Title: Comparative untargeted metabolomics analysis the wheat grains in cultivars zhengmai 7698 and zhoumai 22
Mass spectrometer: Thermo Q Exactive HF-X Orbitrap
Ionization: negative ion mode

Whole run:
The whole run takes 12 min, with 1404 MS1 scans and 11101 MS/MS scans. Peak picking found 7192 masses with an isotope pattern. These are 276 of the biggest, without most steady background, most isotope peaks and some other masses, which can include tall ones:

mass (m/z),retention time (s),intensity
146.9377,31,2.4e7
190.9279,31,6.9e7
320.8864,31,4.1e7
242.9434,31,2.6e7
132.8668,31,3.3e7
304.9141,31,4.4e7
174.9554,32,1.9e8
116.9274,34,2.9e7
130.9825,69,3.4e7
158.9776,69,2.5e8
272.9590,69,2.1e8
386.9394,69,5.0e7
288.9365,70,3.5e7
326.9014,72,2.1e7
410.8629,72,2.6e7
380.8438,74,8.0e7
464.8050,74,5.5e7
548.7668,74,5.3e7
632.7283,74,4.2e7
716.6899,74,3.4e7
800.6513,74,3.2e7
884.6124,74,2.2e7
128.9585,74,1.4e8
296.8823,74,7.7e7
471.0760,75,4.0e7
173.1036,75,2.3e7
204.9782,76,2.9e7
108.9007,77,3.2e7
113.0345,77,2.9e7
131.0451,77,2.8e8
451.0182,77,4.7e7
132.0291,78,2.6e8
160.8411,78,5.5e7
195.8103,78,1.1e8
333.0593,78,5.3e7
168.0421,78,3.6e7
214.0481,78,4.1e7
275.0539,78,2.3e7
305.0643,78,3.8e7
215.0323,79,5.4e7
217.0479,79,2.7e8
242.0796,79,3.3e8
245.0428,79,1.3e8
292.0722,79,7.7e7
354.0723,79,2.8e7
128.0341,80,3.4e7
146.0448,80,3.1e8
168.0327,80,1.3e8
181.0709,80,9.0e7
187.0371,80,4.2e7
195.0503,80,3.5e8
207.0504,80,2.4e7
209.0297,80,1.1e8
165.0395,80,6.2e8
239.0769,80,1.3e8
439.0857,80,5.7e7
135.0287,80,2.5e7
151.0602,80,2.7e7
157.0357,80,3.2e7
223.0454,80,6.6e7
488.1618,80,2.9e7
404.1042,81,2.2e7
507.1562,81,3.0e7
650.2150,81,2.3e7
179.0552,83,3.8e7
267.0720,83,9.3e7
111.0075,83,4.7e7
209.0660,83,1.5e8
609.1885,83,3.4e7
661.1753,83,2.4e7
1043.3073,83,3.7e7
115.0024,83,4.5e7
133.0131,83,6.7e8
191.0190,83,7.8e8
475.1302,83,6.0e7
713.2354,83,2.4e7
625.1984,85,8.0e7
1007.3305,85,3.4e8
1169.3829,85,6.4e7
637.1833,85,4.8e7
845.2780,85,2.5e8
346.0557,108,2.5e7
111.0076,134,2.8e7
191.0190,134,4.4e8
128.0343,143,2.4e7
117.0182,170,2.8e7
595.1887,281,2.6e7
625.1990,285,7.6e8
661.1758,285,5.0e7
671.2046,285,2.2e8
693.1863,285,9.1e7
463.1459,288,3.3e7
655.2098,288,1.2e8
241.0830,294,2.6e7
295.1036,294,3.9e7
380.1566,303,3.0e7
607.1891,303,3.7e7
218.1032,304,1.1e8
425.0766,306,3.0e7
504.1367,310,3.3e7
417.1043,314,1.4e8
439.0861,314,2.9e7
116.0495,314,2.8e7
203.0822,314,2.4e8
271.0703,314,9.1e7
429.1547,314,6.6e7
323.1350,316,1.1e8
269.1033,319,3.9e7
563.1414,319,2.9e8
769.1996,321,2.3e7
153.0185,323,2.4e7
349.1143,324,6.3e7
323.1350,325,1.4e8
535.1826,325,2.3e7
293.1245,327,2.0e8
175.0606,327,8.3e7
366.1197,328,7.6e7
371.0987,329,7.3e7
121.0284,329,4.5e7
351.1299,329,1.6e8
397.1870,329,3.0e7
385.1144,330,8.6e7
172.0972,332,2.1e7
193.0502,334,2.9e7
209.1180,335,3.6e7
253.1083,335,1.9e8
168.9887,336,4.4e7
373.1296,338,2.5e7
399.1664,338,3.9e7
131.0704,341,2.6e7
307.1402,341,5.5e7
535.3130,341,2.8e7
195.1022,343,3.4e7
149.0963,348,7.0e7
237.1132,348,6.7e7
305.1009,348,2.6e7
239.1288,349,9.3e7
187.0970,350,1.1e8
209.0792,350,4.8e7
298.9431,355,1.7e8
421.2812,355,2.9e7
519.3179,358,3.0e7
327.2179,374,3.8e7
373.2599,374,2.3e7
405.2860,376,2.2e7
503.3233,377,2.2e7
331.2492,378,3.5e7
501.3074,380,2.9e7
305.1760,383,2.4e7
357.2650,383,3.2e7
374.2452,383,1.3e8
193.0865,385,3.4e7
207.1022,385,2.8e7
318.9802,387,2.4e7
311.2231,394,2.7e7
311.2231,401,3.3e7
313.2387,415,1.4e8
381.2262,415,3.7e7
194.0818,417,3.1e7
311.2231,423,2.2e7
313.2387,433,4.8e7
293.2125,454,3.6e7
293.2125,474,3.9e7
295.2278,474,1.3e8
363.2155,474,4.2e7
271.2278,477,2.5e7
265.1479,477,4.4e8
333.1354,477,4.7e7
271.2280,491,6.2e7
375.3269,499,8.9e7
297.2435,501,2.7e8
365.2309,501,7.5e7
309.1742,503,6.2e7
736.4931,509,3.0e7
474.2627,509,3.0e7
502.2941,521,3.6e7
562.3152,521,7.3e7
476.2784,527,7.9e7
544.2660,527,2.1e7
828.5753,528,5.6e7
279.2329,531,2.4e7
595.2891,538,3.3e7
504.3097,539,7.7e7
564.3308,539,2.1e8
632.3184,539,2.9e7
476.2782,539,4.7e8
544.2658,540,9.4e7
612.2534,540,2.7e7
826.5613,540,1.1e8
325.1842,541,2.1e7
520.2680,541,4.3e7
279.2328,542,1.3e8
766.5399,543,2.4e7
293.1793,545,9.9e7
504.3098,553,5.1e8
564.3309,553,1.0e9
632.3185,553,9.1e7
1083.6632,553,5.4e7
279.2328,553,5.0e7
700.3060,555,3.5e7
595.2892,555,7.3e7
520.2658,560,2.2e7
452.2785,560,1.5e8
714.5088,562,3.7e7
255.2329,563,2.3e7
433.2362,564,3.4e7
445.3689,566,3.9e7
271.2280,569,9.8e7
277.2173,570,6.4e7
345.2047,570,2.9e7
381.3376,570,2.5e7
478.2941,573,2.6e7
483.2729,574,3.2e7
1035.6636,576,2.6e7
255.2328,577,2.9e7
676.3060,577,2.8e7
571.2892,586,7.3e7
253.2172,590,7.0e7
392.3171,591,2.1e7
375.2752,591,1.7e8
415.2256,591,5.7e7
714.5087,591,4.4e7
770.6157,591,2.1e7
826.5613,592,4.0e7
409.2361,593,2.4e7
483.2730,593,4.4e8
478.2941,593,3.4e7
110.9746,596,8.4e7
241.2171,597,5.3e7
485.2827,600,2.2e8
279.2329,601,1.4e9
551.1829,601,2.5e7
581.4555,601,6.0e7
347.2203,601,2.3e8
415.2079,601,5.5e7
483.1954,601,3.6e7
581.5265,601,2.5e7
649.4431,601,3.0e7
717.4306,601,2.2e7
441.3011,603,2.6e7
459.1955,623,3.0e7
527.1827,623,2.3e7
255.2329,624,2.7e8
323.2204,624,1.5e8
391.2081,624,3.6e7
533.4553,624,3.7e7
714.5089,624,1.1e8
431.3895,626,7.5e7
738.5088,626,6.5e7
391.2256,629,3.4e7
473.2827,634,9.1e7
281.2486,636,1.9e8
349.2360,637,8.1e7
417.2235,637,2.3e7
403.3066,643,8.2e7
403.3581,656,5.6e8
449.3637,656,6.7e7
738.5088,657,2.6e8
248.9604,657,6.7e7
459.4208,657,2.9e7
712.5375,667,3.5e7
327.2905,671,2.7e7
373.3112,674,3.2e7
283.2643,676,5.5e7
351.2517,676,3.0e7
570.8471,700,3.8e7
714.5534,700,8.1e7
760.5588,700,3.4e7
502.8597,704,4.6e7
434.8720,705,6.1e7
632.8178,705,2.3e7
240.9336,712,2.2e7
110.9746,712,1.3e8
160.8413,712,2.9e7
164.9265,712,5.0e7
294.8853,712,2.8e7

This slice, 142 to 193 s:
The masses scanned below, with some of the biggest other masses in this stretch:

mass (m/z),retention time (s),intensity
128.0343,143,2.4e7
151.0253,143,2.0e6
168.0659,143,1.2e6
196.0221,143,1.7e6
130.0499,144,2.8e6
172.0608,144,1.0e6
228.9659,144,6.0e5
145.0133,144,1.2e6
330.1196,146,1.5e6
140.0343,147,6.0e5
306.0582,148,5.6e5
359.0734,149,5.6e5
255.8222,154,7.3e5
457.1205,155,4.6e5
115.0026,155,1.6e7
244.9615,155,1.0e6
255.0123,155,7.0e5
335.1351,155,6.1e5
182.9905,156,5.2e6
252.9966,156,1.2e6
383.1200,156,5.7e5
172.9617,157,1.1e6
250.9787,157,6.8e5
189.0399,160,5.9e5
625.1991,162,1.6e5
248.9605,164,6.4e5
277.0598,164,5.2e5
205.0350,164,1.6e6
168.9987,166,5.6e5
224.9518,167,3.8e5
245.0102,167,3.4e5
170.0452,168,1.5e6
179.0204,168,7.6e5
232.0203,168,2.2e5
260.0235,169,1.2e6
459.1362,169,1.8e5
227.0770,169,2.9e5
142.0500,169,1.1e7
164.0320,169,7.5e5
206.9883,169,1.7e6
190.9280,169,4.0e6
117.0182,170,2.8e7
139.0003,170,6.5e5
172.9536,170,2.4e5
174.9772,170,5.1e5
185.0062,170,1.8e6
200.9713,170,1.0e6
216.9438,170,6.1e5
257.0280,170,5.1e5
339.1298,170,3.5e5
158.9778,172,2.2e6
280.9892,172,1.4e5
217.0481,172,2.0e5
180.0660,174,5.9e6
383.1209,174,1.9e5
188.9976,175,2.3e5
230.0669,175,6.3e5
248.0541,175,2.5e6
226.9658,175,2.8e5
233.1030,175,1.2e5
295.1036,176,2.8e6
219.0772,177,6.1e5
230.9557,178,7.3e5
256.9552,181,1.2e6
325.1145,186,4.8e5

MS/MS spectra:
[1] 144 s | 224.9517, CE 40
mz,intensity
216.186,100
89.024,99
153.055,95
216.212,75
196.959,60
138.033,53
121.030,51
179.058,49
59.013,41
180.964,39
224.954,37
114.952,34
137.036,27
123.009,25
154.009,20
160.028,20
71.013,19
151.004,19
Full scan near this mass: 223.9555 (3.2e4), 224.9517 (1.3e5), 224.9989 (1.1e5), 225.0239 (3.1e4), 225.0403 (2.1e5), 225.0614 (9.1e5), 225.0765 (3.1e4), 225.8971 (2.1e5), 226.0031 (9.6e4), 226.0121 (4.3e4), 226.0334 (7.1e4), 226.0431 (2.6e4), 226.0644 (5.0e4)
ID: No formula scored well. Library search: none. The spectrum may be mixed.

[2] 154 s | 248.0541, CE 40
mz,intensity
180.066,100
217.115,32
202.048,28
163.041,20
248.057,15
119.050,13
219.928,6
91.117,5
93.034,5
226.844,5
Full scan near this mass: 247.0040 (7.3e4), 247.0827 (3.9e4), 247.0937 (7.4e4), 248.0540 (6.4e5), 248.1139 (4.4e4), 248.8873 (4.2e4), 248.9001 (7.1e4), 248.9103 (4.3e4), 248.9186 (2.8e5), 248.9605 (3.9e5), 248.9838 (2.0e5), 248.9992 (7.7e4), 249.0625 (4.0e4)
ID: Composition C10H11NNaO5-; not identified further. (p = 0.95). Class: Carboxylic acids and derivatives. This ion alone may not settle the call.
Annotated peaks: 93.034 C6H5O-; 119.050 C8H7O-; 180.066 C9H10NO3- (loss of CHNaO2); 202.048 C9H9NNaO3- (loss of CH2O2)

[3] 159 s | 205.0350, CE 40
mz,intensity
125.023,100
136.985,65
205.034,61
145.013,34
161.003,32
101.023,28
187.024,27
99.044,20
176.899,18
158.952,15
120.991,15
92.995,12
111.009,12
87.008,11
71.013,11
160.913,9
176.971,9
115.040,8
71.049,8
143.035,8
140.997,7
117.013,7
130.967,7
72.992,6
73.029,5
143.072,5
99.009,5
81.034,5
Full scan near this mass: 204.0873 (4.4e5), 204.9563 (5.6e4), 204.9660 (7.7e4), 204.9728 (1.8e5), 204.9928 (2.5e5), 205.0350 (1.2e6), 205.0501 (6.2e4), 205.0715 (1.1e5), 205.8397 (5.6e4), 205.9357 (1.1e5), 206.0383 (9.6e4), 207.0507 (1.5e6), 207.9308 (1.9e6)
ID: Composition C7H9O7-; not identified further. (p = 0.99).
Annotated peaks: 71.013 C3H3O2-; 71.049 C4H7O-; 72.992 C2HO3-; 73.029 C3H5O2-; 81.034 C5H5O-; 87.008 C3H3O3-; 99.009 C4H3O3-; 99.044 C5H7O2-; 101.023 C4H5O3-; 111.009 C5H3O3- (loss of C2H6O4); 115.040 C5H7O3- (loss of C2H2O4); 125.023 C6H5O3- (loss of CH4O4); 145.013 C5H5O5- (loss of C2H4O2); 205.034 C7H9O7- (precursor)

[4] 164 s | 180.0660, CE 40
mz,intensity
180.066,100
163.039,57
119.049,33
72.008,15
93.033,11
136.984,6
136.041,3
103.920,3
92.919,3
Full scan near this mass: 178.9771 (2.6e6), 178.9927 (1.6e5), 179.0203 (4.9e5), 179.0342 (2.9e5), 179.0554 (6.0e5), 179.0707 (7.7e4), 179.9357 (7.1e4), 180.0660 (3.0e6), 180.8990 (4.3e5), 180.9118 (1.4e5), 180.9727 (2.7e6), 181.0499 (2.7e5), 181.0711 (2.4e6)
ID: C9H11NO3, seen as [M-H]-. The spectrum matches Tyrosine, NC(Cc1ccc(O)cc1)C(=O)O (MSI level 2).
Annotated peaks: 72.008 C2H2NO2-; 93.033 C6H5O- from *c1ccc(O)cc1; 119.049 C8H7O- (loss of CH3NO2); 163.039 C9H7O3- (loss of NH3); 180.066 C9H10NO3- (precursor)

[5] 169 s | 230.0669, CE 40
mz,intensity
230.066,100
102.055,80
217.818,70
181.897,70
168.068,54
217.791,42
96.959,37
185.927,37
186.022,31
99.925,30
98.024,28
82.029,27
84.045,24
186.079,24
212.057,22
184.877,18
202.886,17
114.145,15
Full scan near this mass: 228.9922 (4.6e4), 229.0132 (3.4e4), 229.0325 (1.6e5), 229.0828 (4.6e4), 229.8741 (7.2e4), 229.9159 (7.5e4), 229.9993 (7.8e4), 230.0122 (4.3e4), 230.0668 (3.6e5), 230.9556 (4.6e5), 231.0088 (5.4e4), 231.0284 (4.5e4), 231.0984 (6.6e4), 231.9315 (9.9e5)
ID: Tentative composition C9H12NO6-.

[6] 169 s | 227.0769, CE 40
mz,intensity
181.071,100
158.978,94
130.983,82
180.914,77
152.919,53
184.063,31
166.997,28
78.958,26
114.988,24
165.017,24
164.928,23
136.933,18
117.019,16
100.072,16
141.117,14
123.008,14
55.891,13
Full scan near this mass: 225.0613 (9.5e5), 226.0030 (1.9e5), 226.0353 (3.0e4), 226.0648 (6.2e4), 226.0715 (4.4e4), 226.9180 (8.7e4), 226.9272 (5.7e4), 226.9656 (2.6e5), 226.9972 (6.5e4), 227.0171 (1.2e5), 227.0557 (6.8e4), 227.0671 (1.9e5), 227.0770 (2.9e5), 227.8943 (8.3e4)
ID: Composition C7H15O8-; not identified further. A better scan would help confirm this. Some main peaks are unassigned, so the spectrum may be mixed. The spectrum may be mixed.

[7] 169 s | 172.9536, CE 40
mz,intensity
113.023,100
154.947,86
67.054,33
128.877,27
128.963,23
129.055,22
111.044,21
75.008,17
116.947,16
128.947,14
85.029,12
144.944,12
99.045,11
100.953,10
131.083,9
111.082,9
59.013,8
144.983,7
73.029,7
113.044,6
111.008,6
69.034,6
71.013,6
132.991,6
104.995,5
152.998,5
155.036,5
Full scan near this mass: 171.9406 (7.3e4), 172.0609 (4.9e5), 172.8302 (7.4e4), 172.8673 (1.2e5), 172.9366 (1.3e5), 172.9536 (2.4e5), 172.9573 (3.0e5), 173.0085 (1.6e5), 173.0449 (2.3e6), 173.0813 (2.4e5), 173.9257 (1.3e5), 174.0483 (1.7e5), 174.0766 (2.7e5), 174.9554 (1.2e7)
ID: No formula scored well. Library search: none. The spectrum may be mixed.

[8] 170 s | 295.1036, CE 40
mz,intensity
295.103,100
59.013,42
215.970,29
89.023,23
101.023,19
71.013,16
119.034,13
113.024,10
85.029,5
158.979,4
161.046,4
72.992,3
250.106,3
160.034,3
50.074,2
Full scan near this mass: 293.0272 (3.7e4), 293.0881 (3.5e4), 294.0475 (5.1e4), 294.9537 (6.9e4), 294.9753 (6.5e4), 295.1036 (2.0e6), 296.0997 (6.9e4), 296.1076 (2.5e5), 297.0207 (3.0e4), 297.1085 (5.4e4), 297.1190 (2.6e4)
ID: No formula scored well. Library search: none.

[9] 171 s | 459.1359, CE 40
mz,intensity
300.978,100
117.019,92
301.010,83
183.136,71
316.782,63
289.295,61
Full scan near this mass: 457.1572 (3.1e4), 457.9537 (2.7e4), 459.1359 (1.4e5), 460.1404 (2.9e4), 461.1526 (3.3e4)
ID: Tentative composition C16H27O15-. A better scan would help confirm this. Some main peaks are unassigned, so the spectrum may be mixed.

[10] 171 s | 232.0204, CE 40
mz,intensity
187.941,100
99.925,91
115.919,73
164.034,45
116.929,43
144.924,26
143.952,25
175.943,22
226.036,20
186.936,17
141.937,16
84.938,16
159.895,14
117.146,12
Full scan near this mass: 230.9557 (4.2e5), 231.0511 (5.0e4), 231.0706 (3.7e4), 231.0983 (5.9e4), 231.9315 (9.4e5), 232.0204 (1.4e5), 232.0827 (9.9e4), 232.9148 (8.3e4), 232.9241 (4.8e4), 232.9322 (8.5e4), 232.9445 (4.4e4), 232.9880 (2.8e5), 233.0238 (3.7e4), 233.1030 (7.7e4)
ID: Likely inorganic or metal-containing ion. (p = 0.80) The spectrum may be mixed.

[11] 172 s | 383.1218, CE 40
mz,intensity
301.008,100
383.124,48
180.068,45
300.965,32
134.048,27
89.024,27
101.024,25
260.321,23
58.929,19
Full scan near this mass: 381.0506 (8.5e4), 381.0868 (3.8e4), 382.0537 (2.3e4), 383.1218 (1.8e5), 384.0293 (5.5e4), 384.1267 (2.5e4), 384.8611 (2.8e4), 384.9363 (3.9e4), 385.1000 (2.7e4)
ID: No formula scored well. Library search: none.

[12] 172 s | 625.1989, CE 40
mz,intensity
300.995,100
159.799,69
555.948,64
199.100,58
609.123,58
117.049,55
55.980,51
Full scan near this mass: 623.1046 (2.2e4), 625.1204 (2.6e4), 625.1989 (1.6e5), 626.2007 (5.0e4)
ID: Tentative composition C25H37O18-. A better scan would help confirm this. Some main peaks are unassigned, so the spectrum may be mixed.

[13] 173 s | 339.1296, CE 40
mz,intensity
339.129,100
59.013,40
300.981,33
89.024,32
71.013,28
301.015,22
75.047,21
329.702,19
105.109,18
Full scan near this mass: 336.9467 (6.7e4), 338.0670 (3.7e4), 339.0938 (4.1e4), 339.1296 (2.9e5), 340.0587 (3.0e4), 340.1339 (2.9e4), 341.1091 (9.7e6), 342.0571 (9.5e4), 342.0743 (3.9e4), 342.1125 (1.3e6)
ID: Composition C13H23O10-; not identified further.

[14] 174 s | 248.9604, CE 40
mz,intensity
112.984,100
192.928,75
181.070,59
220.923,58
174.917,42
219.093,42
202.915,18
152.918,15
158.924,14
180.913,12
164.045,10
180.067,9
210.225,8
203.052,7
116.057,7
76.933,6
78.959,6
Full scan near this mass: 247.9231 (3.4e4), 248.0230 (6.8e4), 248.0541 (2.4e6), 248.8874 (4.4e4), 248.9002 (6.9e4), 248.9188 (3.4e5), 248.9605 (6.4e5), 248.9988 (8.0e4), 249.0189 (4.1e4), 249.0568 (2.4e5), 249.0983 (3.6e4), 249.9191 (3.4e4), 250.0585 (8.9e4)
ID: Likely inorganic or metal-containing ion. (p = 0.80) The spectrum may be mixed.

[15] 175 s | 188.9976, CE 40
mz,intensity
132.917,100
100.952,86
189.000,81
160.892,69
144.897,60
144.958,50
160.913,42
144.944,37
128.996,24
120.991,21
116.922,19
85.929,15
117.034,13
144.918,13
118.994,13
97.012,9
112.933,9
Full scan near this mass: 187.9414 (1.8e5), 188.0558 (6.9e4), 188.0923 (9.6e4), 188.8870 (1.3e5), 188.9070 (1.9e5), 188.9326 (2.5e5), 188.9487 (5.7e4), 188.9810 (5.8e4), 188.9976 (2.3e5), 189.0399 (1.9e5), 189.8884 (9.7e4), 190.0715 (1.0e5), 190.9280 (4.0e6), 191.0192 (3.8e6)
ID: Likely inorganic or metal-containing ion. (p = 0.80) The spectrum may be mixed.

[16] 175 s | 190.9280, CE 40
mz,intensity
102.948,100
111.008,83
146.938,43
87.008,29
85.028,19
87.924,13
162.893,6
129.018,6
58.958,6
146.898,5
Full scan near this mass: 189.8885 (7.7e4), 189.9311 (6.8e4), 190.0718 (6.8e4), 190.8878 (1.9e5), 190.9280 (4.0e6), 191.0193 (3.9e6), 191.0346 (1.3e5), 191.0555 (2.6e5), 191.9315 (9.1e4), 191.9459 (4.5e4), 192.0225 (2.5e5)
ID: Likely inorganic or metal-containing ion. (p = 0.80) The spectrum may be mixed.

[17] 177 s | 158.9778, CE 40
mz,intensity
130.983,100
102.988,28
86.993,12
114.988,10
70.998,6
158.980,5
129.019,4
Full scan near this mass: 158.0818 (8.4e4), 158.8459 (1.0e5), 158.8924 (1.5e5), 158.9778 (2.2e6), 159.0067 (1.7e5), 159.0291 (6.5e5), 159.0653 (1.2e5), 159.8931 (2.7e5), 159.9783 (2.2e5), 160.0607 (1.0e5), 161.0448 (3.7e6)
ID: Probably not a sample metabolite as such: magnesium adduct ion, MgC3H3O6-. (p = 0.86)

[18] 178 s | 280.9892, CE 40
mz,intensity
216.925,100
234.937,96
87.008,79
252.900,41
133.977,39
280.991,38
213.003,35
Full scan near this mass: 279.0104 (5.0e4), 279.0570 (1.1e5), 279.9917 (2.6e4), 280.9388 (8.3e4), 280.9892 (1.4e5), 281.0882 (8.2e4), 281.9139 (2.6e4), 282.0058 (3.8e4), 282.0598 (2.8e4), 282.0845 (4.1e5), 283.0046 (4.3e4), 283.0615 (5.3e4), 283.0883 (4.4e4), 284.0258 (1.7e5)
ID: Likely inorganic or metal-containing ion. (p = 0.80) The spectrum may be mixed.

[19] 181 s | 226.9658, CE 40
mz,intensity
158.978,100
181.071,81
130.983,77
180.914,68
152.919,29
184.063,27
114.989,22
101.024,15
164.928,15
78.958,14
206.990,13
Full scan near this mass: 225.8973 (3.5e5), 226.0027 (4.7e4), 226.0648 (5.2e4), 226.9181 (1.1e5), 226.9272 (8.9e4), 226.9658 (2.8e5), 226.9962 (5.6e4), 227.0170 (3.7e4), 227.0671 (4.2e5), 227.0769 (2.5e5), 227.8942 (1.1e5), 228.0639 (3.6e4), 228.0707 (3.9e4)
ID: Likely inorganic or metal-containing ion. (p = 0.80) The spectrum may be mixed.

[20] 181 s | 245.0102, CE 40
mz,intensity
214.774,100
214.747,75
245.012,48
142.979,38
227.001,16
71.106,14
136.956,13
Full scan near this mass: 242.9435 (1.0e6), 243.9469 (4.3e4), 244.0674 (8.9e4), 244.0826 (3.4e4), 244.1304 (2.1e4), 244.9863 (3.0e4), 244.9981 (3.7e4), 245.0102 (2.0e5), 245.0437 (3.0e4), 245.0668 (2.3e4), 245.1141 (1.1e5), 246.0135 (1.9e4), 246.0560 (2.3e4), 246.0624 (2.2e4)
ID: Likely inorganic or metal-containing ion. (p = 0.65) The spectrum may be mixed.

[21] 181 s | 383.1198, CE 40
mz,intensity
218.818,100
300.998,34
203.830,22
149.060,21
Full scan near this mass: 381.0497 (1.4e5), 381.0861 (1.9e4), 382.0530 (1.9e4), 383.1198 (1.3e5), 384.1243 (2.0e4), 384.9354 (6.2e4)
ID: Composition C14H23O12-; not identified further. This ion alone may not settle the call. Some main peaks are unassigned, so the spectrum may be mixed.

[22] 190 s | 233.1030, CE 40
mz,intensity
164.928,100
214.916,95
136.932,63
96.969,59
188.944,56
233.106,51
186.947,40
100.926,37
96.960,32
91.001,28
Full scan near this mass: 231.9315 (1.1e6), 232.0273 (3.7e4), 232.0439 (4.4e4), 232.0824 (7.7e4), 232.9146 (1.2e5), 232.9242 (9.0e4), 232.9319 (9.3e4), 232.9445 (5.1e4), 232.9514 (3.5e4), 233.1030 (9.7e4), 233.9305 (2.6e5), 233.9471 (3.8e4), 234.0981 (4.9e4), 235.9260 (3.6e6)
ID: Likely inorganic or metal-containing ion. (p = 0.80) The spectrum may be mixed.

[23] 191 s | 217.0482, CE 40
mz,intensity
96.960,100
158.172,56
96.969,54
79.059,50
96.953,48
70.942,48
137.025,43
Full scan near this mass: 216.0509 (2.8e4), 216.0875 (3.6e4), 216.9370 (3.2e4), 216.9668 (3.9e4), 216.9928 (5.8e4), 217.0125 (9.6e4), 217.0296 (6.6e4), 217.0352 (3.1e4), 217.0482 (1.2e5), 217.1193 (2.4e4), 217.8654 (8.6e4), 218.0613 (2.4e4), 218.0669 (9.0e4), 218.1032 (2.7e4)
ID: Tentative composition C6H14ClO6-. This ion alone may not settle the call. The spectrum may be mixed.

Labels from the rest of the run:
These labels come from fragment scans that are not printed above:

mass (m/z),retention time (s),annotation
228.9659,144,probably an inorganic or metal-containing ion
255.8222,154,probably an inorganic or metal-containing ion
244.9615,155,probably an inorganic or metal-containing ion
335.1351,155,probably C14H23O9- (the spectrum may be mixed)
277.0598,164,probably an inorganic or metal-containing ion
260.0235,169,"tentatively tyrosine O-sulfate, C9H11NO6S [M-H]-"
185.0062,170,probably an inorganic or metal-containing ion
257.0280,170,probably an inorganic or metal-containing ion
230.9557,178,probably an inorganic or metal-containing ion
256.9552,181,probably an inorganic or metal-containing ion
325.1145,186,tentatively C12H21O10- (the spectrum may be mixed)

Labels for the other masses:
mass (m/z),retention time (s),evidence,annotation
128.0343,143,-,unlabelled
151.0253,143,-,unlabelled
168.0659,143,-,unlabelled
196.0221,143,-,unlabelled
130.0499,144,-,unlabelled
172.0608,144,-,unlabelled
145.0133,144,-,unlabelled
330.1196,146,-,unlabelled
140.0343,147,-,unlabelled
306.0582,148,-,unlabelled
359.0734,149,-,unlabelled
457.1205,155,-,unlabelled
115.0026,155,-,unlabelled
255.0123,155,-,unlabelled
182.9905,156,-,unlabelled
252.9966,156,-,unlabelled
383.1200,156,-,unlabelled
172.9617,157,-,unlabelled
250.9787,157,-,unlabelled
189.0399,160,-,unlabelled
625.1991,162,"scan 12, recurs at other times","tentatively C25H37O18- (the spectrum may be mixed) (perhaps background, or a peak's tail)"
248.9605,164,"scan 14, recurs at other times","probably an inorganic or metal-containing ion (perhaps background, or a peak's tail)"
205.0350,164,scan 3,C7H9O7-
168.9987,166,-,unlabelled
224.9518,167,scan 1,unlabelled
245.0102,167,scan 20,probably an inorganic or metal-containing ion
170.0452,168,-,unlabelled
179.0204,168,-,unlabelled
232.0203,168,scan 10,probably an inorganic or metal-containing ion
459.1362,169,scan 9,tentatively C16H27O15- (the spectrum may be mixed)
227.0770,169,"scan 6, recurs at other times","probably C7H15O8- (the spectrum may be mixed) (perhaps background, or a peak's tail)"
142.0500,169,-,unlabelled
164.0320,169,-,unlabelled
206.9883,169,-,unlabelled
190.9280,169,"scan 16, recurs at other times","probably an inorganic or metal-containing ion (perhaps background, or a peak's tail)"
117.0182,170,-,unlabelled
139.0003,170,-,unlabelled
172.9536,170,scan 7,unlabelled
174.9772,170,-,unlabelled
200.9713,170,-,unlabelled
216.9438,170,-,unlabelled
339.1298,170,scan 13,probably C13H23O10-
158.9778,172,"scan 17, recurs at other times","probably a magnesium adduct ion (perhaps background, or a peak's tail)"
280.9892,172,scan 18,probably an inorganic or metal-containing ion
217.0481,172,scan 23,tentatively C6H14ClO6- (the spectrum may be mixed)
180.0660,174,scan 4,"putatively Tyrosine, C9H11NO3 [M-H]-"
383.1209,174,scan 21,probably C14H23O12- (the spectrum may be mixed)
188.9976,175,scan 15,probably an inorganic or metal-containing ion
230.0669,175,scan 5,tentatively C9H12NO6-
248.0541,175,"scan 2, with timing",probably [M-H+HCOONa]- of the molecule that gives 180.0660 (putatively Tyrosine)
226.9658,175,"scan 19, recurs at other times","probably an inorganic or metal-containing ion (perhaps background, or a peak's tail)"
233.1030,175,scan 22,probably an inorganic or metal-containing ion
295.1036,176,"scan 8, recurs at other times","unlabelled (perhaps background, or a peak's tail)"
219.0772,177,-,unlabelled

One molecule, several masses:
- At 174 s, 2 masses probably come from one molecule, putatively Tyrosine (C9H11NO3): 180.0660 [M-H]- and 248.0541 [M-H+HCOONa]-.